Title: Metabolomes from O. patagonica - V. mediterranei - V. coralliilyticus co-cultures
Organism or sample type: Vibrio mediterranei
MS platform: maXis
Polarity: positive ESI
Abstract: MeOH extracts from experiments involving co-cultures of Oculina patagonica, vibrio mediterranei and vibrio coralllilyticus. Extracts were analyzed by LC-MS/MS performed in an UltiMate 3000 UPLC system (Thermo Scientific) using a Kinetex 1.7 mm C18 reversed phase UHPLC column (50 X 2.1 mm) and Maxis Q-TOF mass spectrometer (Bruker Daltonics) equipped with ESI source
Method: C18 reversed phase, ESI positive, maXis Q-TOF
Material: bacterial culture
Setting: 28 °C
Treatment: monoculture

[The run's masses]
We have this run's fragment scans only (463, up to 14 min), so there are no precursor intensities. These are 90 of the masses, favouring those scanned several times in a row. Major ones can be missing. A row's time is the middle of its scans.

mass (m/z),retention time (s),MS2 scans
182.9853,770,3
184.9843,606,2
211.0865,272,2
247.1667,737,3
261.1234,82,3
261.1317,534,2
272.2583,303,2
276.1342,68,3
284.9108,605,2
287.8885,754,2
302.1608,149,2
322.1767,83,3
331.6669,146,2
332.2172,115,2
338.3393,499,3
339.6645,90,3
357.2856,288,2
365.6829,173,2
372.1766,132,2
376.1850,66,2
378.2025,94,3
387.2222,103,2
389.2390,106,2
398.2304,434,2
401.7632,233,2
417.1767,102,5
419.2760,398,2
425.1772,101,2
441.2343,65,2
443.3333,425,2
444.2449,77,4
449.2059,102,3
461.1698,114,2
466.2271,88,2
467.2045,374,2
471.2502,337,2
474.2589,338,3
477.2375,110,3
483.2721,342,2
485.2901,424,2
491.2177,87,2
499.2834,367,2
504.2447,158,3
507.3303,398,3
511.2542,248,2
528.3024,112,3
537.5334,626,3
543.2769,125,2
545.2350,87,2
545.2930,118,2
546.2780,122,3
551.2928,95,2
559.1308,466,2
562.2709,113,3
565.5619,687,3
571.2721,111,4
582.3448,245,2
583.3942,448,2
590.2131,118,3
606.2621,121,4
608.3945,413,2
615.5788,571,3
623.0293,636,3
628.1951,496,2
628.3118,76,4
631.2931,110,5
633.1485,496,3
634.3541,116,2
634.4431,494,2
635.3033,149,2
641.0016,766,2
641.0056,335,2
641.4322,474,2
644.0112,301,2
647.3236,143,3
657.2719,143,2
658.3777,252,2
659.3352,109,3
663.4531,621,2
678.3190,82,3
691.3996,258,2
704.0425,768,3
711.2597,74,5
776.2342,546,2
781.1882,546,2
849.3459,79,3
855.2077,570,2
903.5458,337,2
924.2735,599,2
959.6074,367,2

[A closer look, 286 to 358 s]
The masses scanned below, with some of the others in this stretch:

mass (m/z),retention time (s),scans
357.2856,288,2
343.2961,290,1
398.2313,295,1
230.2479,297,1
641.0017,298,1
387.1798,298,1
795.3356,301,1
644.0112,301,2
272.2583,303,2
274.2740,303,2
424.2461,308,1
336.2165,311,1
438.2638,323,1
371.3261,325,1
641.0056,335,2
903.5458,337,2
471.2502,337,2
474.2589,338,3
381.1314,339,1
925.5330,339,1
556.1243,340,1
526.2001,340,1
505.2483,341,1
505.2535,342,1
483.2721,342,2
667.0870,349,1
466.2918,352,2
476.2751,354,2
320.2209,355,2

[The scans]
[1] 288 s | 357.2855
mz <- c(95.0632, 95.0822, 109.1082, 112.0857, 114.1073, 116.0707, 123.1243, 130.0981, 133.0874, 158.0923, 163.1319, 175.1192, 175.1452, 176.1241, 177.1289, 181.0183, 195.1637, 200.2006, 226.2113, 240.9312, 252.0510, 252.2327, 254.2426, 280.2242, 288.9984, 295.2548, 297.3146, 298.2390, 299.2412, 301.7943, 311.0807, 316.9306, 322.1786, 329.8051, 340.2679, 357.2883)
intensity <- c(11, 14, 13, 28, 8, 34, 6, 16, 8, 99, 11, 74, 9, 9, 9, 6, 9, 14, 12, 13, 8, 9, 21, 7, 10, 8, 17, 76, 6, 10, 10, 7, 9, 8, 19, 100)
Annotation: Level 3: C18H36N4O3 | [M+H]+ | Arg-C12:0 or isomer | C(CCCCCC)CCCCC(=O)NC(CCCN=C(N)N)C(=O)O Branching and double-bond position are not determined by this spectrum. Belongs to Organic acids and derivatives / Carboxylic acids and derivatives.
Annotated peaks: 112.0857 C5H10N3+ | 116.0707 C5H10NO2+ | 130.0981 C5H12N3O+ | 158.0923 C6H12N3O2+ (loss of C12H25NO) | 175.1192 C6H15N4O2+ (loss of C12H22O) | 200.2006 C12H26NO+ (loss of C6H11N3O2) | 252.2327 C16H30NO+ (loss of C2H7N3O2) | 298.2390 C17H32NO3+ (loss of CH5N3) | 357.2883 C18H37N4O3+ precursor

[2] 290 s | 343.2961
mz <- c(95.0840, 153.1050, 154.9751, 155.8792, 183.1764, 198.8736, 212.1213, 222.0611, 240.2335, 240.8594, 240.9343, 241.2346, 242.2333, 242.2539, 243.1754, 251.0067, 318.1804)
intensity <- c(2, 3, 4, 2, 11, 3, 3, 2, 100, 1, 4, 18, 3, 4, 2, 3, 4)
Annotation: Best ion formula, uncertain: C19H39N2O3+. The call may need more than this one scan. Confidence 0.55.
Annotated peaks: 240.2335 C15H30NO+ (loss of C4H9NO2)

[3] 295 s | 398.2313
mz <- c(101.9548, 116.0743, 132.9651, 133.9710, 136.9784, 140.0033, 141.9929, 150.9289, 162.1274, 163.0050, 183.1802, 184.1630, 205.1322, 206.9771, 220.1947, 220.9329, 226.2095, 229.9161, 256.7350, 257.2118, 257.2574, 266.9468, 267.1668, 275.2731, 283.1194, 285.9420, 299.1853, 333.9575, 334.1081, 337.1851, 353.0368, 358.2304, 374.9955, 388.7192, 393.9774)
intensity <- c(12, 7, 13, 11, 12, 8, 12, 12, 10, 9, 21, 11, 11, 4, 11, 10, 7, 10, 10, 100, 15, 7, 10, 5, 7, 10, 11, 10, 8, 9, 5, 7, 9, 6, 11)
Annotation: lysophosphatidylethanolamine; LPE 12:0; C17H36NO7P; [M+H]+.
Annotated peaks: 162.1274 C11H16N+ | 257.2118 C15H29O3+ (loss of C2H8NO4P)

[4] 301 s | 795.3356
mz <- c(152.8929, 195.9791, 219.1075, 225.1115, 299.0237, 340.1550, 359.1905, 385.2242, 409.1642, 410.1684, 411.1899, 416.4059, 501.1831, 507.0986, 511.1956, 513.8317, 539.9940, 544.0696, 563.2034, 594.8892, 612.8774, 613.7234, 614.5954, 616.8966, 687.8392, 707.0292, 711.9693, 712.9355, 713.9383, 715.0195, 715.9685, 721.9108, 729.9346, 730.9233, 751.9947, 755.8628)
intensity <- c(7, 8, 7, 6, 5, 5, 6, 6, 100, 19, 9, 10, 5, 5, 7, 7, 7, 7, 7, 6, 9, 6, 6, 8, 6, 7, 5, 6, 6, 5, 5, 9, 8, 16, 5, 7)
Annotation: Best ion formula, uncertain: C44H52NaO12+. This ion alone may not settle the call. Confidence 0.55.
Annotated peaks: 359.1905 C14H31O10+ | 385.2242 C20H33O7+

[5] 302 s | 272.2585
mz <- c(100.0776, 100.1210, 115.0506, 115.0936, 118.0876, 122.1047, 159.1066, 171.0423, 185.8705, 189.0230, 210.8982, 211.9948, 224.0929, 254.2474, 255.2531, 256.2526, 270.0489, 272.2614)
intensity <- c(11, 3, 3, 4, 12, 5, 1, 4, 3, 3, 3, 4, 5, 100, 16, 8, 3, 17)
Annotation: Ion formula C16H34NO2+; adduct and structure open. A better scan would help confirm this. Confidence 0.93.
Annotated peaks: 118.0876 C5H12NO2+ (loss of C11H22) | 254.2474 C16H32NO+ (loss of H2O) | 272.2614 C16H34NO2+ precursor

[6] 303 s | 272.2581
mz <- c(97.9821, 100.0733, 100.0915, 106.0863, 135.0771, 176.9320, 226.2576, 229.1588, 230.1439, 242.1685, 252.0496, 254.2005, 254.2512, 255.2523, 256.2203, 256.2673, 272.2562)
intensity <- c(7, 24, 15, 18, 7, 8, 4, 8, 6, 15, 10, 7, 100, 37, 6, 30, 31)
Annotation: Best ion formula, uncertain: C16H34NO2+.

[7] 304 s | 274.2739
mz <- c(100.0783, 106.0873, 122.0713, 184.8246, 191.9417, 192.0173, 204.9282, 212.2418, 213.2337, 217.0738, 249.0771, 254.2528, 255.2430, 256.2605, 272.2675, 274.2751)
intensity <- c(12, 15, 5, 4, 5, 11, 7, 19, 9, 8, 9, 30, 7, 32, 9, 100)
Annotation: Ion C16H36NO2+, likely [M+H]+ of C16H35NO2; structure open.

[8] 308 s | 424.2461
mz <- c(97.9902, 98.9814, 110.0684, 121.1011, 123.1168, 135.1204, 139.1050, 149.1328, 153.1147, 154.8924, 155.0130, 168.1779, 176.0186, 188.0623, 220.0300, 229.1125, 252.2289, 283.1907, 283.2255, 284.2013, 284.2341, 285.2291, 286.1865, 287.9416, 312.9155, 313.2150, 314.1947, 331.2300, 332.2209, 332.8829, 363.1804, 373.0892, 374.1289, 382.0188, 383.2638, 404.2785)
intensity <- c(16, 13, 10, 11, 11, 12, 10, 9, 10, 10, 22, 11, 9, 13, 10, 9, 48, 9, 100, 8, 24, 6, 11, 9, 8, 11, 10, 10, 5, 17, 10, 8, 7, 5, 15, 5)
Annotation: lysophosphatidylethanolamine; LPE 14:1; C19H38NO7P; [M+H]+.
Annotated peaks: 121.1011 C9H13+ | 123.1168 C9H15+ | 149.1328 C11H17+ | 283.1907 C16H27O4+ | 283.2255 C17H31O3+ (loss of C2H8NO4P) | 313.2150 C14H34O5P+ (loss of C5H5NO2)

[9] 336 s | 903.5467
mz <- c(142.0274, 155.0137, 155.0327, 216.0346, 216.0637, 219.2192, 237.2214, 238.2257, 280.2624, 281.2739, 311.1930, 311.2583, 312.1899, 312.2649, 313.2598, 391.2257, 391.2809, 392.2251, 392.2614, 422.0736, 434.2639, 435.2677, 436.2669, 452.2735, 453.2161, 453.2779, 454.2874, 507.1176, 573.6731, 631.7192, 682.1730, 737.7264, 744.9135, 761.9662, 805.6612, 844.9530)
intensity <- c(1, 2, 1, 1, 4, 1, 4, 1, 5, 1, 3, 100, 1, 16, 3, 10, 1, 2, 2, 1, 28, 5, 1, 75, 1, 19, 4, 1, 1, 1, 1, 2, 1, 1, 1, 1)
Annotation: Best ion formula, uncertain: C42H85N2O14P2+. Confidence 0.82. Likely class: Glycerophospholipids.
Annotated peaks: 280.2624 C18H34NO+ | 311.2583 C19H35O3+

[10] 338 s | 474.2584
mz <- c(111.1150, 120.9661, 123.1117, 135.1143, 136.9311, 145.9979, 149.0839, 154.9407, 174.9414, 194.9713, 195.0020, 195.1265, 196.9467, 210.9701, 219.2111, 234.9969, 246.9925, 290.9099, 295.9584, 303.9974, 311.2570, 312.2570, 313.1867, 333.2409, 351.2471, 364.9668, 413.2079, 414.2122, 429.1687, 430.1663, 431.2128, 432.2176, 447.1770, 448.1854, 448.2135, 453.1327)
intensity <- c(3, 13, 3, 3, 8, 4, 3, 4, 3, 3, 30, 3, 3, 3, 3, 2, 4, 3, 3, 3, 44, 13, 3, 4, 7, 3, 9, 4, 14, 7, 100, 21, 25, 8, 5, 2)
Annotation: Ion formula C21H42NNaO7P+; adduct and structure open.

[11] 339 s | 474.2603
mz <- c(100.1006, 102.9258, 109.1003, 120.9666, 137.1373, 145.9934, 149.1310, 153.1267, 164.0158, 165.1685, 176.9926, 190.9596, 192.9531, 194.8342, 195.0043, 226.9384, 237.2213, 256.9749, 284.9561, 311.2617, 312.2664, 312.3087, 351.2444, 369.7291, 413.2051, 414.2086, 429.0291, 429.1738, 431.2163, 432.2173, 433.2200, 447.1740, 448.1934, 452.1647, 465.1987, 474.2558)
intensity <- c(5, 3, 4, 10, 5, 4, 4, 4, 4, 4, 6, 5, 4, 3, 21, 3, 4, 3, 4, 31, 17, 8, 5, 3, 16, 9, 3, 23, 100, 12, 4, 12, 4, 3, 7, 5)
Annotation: A weak lead: LPE 16:1, C21H42NO7P, [M+Na]+. A better scan would help confirm this. Confidence 0.69.
Annotated peaks: 153.1267 C10H17O+ | 176.9926 C3H7NaO5P+ | 237.2213 C16H29O+ | 413.2051 C19H35NaO6P+ (loss of C2H7NO) | 431.2163 C19H37NaO7P+ (loss of C2H5N) | 474.2558 C21H42NNaO7P+ precursor

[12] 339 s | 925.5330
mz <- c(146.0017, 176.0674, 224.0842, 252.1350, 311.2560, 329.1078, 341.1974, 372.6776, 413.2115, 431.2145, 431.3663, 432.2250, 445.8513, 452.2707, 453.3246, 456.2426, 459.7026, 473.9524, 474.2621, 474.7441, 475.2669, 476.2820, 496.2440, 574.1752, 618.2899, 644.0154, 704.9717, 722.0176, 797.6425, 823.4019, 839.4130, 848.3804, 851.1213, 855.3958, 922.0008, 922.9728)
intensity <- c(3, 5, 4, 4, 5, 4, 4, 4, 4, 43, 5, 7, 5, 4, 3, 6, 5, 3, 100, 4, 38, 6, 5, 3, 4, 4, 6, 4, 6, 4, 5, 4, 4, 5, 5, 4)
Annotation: Appears at about the same time as scan 11, and the two masses fit one molecule, C21H42NO7P, as [M+Na]+ there and [2M+Na]+ here. Likely the lipid LPE 16:1 (C21H42NO7P, [2M+Na]+). This ion alone may not settle the call. Confidence 0.79.
Annotated peaks: 176.0674 C8H11NNaO2+ | 839.4130 C36H70N2NaO14P2+ (loss of C6H14)

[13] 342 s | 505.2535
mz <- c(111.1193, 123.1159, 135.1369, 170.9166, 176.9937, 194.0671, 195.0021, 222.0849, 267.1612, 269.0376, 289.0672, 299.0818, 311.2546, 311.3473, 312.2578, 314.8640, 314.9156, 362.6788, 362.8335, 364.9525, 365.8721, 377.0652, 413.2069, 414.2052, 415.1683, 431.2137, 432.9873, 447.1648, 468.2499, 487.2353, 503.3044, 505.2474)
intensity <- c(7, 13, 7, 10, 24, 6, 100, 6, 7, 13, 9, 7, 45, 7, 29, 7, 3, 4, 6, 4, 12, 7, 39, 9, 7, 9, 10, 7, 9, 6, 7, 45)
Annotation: Likely the lipid LPG 16:1 (C22H43O9P, [M+Na]+). Confidence 0.75.
Annotated peaks: 195.0021 C3H9NaO6P+ | 267.1612 C15H23O4+ | 289.0672 C8H18O9P+ | 311.2546 C17H36NaO3+ (loss of C5H7O6P) | 431.2137 C19H37NaO7P+ (loss of C3H6O2)

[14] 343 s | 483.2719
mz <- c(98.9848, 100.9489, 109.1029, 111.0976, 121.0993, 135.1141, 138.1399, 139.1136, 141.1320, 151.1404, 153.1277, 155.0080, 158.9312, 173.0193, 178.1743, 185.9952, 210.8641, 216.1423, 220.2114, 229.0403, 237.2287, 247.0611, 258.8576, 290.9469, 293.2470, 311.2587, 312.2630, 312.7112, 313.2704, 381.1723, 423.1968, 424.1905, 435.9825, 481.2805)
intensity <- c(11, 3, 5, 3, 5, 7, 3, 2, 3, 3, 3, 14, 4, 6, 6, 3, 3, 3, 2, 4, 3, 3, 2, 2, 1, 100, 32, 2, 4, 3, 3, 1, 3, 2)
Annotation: Elutes with scan 13, and the two masses fit one molecule, C22H43O9P, as [M+Na]+ there and [M+H]+ here. The ion is then C22H44O9P+.
Annotated peaks: 98.9848 H4O4P+ | 311.2587 C19H35O3+ (loss of C3H9O6P)

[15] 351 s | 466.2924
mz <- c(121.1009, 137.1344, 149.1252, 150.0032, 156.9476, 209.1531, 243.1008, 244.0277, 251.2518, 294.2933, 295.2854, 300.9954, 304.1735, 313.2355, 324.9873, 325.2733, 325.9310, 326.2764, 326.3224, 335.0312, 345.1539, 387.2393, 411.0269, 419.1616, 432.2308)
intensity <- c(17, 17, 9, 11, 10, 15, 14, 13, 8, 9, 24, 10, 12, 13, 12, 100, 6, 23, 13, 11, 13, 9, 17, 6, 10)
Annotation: Level 3: LPE 17:1 | C22H44NO7P | [M+H]+.
Annotated peaks: 121.1009 C9H13+ | 209.1531 C13H21O2+ | 313.2355 C18H33O4+ (loss of C4H12NO3P) | 325.2733 C20H37O3+ (loss of C2H8NO4P)

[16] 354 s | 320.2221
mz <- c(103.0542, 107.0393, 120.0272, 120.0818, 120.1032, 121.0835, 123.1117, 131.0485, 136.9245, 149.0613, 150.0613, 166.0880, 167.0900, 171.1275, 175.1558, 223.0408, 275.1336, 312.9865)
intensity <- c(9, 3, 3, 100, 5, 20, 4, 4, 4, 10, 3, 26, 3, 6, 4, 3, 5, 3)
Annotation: Putatively Phe-C10:0 (C19H29NO3, [M+H]+): CCCCCCCCCC(=O)NC(Cc1ccccc1)C(=O)O.
Annotated peaks: 103.0542 C8H7+ | 120.0818 C8H10N+ phenylalanine immonium | 131.0485 C9H7O+ (loss of C10H23NO2)

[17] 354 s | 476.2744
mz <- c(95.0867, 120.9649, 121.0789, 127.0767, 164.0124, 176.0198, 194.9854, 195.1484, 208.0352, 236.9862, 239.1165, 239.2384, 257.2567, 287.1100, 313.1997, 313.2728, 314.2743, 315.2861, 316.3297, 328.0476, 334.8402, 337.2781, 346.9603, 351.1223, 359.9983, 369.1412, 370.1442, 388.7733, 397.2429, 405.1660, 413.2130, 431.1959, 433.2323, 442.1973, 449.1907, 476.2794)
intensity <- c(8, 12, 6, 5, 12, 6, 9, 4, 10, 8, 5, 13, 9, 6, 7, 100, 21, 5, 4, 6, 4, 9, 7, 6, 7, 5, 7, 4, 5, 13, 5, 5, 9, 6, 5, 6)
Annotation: A weak lead: LPE 16:0, C21H44NO7P, [M+Na]+. Confidence 0.58.
Annotated peaks: 95.0867 C7H11+ | 127.0767 C7H11O2+ | 208.0352 C4H12NNaO5P+ | 239.2384 C16H31O+ | 313.2728 C19H37O3+ (loss of C2H7NNaO4P) | 433.2323 C19H39NaO7P+ (loss of C2H5N) | 476.2794 C21H44NNaO7P+ precursor

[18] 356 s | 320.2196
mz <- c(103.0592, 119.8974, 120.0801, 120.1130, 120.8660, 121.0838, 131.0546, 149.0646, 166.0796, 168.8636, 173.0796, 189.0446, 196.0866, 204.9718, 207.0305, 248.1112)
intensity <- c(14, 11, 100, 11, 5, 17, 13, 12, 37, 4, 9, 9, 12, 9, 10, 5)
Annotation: [M+H]+ of C19H29NO3; best candidate, uncertain: Phe-C10:0, CCCCCCCCCC(=O)NC(Cc1ccccc1)C(=O)O. Some main peaks are unassigned, so the spectrum may be mixed.

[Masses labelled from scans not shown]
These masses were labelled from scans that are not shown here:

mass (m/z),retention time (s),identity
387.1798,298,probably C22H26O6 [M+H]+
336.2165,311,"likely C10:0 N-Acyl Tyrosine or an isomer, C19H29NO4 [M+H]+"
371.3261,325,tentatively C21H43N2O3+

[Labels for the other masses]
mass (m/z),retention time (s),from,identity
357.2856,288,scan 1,"tentatively Arg-C12:0 or an isomer, C18H36N4O3 [M+H]+"
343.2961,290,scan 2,tentatively C19H39N2O3+
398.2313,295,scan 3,"LPE 12:0, C17H36NO7P [M+H]+"
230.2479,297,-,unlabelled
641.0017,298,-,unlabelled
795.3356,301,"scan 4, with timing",probably [2M+Na]+ of the molecule that gives 387.1798 (C22H26O6)
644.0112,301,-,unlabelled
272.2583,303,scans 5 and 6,probably C16H34NO2+
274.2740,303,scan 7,probably C16H35NO2 [M+H]+
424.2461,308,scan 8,"LPE 14:1, C19H38NO7P [M+H]+"
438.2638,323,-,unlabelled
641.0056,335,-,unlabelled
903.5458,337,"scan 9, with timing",probably [2M+H]+ of the molecule that gives 925.5330 (likely LPE 16:1)
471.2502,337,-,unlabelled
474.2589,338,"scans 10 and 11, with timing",probably [M+Na]+ of the molecule that gives 925.5330 (likely LPE 16:1)
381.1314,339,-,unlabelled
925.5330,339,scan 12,"likely LPE 16:1, C21H42NO7P [2M+Na]+"
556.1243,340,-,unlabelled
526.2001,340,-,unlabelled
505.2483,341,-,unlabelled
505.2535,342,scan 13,"likely LPG 16:1, C22H43O9P [M+Na]+"
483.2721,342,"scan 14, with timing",probably [M+H]+ of the molecule that gives 505.2535 (likely LPG 16:1)
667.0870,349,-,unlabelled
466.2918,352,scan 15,"LPE 17:1, C22H44NO7P [M+H]+"
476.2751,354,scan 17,"tentatively LPE 16:0, C21H44NO7P [M+Na]+"
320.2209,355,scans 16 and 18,"putatively Phe-C10:0, C19H29NO3 [M+H]+"

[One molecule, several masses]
- At 298 s, 2 masses probably come from one molecule, C22H26O6: 387.1798 [M+H]+ and 795.3356 [2M+Na]+.
- At 339 s, 3 masses probably come from one molecule, likely LPE 16:1 (C21H42NO7P): 925.5330 [2M+Na]+, 474.2589 [M+Na]+ and 903.5458 [2M+H]+.
- At 342 s, 2 masses probably come from one molecule, likely LPG 16:1 (C22H43O9P): 505.2535 [M+Na]+ and 483.2721 [M+H]+.